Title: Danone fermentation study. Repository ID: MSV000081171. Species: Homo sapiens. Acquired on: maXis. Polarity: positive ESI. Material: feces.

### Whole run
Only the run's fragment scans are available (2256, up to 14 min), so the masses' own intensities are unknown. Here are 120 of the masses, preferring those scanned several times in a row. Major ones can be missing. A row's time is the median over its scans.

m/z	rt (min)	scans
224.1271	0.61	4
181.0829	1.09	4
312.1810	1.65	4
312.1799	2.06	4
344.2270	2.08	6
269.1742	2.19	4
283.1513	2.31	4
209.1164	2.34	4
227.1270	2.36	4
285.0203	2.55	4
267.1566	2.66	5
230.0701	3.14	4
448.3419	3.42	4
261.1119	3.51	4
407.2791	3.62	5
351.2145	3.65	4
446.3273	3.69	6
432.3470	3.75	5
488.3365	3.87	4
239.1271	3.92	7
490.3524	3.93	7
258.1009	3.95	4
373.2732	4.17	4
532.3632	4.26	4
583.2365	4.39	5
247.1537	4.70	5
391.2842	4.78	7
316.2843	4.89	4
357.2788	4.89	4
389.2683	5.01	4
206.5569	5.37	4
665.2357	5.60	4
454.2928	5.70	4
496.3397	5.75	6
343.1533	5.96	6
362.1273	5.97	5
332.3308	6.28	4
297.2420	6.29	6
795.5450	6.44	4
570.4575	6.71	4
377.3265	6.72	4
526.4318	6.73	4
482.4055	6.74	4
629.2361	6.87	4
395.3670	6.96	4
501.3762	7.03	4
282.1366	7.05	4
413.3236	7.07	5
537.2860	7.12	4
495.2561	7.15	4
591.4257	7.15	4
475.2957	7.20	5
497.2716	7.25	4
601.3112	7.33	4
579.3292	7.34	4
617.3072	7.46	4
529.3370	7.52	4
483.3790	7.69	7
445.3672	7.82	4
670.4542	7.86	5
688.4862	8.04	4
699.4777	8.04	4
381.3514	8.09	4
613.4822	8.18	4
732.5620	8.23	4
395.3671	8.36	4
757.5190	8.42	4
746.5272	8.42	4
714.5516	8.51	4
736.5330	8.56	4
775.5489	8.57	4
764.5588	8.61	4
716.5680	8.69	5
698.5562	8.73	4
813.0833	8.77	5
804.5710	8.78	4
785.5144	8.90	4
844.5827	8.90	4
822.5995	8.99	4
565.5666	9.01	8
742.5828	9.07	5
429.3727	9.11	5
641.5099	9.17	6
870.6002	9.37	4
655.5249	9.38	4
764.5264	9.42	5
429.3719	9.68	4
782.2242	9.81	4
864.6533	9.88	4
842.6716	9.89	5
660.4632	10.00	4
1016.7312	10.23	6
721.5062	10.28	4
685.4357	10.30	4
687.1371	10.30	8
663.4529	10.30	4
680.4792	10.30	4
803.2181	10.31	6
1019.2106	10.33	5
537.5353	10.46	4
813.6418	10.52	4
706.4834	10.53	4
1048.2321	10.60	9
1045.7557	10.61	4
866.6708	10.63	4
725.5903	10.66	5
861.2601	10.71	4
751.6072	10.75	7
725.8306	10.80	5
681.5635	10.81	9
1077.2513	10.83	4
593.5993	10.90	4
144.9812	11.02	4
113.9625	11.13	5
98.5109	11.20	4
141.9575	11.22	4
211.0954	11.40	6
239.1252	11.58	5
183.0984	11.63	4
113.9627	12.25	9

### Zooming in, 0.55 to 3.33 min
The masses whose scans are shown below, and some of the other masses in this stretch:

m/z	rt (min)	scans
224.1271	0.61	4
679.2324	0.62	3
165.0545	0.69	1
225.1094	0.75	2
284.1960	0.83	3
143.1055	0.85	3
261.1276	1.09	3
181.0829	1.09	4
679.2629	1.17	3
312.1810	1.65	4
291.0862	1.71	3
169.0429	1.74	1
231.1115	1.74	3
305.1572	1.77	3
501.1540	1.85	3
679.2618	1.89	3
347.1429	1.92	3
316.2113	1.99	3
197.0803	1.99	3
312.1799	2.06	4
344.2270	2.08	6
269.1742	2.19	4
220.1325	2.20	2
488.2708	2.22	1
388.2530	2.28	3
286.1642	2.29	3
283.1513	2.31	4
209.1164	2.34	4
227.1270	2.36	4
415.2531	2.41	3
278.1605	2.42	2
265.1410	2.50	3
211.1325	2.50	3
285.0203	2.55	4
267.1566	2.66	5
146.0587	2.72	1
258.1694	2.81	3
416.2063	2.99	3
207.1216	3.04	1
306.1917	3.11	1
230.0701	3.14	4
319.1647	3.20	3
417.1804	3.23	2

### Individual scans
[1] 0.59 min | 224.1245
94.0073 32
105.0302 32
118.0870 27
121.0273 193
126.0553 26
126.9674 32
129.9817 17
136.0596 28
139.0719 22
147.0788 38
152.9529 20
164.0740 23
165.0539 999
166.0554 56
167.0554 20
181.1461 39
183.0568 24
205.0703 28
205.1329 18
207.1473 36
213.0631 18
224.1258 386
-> Ion formula probably C10H19NNaO3+. Another ion of the same compound would help confirm this.

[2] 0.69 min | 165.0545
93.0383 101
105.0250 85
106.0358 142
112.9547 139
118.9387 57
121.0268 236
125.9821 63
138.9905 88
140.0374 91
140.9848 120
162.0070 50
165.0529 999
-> Ion formula probably C9H9O3+. A better scan would help confirm this.

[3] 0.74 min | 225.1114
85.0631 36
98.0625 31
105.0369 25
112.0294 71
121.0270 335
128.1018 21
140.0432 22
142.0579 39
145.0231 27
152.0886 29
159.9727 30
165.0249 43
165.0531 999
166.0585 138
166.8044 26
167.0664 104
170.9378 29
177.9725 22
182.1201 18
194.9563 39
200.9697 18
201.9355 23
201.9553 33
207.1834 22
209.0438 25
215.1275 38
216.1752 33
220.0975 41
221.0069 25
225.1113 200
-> Formula candidates: C12H17O4+, score 0.26.

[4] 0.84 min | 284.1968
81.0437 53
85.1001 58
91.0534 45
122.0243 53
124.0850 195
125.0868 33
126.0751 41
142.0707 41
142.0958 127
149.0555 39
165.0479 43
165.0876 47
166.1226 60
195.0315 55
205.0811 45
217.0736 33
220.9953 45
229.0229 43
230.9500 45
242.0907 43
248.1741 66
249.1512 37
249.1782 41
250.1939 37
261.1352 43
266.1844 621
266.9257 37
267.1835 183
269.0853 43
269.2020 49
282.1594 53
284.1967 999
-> Ion formula probably C14H26N3O3+.
Fragment ions: 81.0437 C4H5N2+; 85.1001 C6H13+; 91.0534 C7H7+; 142.0958 C6H12N3O+; 166.1226 C10H16NO+; 248.1741 C14H22N3O+; 266.1844 C14H24N3O2+; 284.1967 C14H26N3O3+ precursor

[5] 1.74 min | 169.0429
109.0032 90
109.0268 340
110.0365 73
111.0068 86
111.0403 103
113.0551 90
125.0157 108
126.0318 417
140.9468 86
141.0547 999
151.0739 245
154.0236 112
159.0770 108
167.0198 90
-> No annotation.

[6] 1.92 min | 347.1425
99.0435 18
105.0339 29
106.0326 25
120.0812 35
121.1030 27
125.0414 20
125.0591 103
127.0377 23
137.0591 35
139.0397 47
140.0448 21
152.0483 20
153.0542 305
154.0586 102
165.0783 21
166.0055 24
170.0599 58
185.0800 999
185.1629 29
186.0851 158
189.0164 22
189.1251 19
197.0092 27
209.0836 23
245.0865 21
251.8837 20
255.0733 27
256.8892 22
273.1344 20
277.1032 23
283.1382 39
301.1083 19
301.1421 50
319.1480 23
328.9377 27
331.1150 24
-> Low-mass fragments fit 153.0542 C8H9O3+, 125.0591 C7H9O2+.

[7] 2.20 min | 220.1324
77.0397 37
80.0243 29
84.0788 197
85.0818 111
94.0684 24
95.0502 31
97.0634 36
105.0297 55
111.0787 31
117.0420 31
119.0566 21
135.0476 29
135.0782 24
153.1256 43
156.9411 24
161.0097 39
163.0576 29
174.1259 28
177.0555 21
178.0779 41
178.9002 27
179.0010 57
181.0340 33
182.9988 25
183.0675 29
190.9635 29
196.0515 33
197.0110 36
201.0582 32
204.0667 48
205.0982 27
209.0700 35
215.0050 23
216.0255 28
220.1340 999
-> Precursor loses CH2O2 to 174.1259. Low-mass fragments fit 174.1259 C12H16N+.

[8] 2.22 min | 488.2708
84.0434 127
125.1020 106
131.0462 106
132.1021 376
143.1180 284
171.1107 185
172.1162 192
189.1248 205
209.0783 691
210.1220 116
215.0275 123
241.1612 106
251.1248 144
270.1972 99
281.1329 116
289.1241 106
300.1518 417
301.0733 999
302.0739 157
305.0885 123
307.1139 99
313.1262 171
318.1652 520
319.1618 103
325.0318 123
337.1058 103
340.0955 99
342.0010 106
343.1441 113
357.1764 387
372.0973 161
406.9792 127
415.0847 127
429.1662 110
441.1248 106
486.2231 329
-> Low-mass fragments fit 143.1180 C7H15N2O+, 132.1021 C6H14NO2+, 84.0434 C4H6NO+.

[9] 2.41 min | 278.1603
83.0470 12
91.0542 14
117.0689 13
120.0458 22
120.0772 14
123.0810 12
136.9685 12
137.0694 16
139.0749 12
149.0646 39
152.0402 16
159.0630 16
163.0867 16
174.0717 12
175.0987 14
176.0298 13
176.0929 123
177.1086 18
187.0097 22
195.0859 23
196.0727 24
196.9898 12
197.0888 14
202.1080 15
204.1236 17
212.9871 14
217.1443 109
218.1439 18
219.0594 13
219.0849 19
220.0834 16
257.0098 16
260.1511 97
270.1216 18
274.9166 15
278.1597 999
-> Precursor loses C3H9N to 219.0849. Low-mass fragments fit 117.0689 C9H9+.

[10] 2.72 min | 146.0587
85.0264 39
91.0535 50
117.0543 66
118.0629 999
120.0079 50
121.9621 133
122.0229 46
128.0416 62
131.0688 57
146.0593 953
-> Precursor loses CO to 118.0629. Low-mass fragments fit 117.0543 C5H9O3+, 91.0535 C7H7+.

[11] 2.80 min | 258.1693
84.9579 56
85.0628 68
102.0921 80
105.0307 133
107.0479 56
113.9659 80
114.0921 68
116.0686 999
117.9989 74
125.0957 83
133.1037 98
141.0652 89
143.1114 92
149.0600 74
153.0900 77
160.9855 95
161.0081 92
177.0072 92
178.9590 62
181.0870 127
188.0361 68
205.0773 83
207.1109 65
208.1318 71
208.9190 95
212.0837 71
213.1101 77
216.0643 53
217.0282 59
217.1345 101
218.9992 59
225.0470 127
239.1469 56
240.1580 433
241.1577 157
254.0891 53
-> Composition C13H24NO4+; not identified further. Much of the strong signal is not assigned to this ion.

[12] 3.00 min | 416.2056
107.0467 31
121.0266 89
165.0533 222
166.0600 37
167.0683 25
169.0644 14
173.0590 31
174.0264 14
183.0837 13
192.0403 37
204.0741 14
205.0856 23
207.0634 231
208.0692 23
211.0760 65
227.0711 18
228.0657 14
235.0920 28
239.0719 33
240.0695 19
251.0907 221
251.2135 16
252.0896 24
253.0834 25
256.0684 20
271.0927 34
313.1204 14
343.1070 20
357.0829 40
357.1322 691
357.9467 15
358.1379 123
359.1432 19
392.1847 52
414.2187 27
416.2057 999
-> Ion formula probably C23H30NO6+.
Fragment ions: 165.0533 C9H9O3+; 173.0590 C11H9O2+; 207.0634 C11H11O4+; 251.0907 C13H15O5+; 357.1322 C20H21O6+; 416.2057 C23H30NO6+ precursor

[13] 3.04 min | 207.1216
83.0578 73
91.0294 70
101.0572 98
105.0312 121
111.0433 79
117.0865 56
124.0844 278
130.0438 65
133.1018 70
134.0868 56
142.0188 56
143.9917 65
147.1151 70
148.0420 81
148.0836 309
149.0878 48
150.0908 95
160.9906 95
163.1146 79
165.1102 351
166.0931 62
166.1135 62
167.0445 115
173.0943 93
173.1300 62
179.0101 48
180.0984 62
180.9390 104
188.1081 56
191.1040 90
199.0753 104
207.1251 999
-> Precursor loses C2H2O to 165.1102. Low-mass fragments fit 150.0908 C9H12NO+.

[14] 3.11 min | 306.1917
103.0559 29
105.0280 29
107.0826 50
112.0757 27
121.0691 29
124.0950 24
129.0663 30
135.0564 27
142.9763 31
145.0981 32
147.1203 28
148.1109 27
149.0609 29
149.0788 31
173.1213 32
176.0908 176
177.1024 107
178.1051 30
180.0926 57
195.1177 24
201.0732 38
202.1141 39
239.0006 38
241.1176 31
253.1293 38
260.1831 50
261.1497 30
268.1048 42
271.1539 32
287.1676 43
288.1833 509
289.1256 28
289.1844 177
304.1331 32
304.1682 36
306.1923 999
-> Low-mass fragments fit 148.1109 C10H14N+, 112.0757 C6H10NO+.

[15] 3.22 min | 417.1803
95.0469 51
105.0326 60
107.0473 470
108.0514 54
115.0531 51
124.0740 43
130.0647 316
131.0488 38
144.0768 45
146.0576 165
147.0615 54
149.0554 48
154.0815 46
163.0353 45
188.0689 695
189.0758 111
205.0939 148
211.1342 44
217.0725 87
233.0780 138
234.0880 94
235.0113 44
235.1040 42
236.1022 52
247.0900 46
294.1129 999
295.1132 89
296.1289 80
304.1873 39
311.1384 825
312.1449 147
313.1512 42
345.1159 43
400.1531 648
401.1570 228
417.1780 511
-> Likely formula C25H24N2O4 ([M+H]+, ion C25H25N2O4+).
Fragment ions: 105.0326 C7H5O+; 115.0531 C9H7+; 124.0740 C7H10NO+; 130.0647 C9H8N+; 149.0554 C4H9N2O4+; 188.0689 C11H10NO2+; 294.1129 C21H14N2+•; 311.1384 C18H19N2O3+; 312.1449 C18H20N2O3+•; 400.1531 C25H22NO4+; 417.1780 C25H25N2O4+ precursor

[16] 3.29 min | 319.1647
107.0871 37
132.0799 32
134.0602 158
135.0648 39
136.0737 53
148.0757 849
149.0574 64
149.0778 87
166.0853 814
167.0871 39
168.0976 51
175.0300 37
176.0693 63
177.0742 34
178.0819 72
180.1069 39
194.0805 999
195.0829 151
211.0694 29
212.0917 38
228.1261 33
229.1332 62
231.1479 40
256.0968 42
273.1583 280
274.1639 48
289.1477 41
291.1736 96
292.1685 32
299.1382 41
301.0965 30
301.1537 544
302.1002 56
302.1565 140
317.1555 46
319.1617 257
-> Likely formula C17H22N2O4 ([M+H]+, ion C17H23N2O4+).
Fragment ions: 134.0602 C8H8NO+; 148.0757 C9H10NO+; 166.0853 C9H12NO2+; 176.0693 C10H10NO2+; 194.0805 C10H12NO3+; 229.1332 C14H17N2O+; 231.1479 C14H19N2O+; 256.0968 C15H14NO3+; 273.1583 C16H21N2O2+; 301.1537 C17H21N2O3+

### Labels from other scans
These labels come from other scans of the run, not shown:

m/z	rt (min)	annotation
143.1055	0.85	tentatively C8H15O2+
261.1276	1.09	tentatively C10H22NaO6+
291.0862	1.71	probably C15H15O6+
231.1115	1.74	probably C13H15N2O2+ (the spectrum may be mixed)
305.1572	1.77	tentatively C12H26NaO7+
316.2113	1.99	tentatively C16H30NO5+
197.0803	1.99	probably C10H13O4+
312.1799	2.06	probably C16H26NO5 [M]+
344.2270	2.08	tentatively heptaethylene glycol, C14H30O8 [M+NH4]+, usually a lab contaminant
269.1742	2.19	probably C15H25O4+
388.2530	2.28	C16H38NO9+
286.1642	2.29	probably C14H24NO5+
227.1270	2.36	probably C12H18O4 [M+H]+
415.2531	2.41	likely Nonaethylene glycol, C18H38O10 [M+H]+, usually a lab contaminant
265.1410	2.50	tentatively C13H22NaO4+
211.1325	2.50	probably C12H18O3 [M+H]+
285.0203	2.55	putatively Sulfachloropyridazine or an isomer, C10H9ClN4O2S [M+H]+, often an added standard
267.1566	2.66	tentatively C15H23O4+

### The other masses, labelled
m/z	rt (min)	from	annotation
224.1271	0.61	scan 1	tentatively C10H19NNaO3+
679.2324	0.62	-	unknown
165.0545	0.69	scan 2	tentatively C9H9O3+
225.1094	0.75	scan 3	unknown
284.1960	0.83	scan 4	tentatively C14H26N3O3+
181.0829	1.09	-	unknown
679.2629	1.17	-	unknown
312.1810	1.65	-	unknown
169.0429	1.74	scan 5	unknown
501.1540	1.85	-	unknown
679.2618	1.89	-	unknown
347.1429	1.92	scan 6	unknown
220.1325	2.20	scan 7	unknown
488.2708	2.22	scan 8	unknown
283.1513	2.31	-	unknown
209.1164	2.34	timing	probably [M+H-H2O]+ of the molecule that gives 227.1270 (C12H18O4)
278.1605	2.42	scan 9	unknown
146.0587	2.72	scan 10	unknown
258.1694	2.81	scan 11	probably C13H24NO4+ (the spectrum may be mixed)
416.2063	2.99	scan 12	tentatively C23H30NO6+
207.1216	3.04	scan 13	unknown
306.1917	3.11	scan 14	unknown
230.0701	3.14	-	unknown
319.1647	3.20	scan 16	probably C17H22N2O4 [M+H]+
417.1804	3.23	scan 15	probably C25H24N2O4 [M+H]+

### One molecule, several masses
- At 2.36 min, 2 masses probably come from one molecule, C12H18O4: 227.1270 [M+H]+ and 209.1164 [M+H-H2O]+.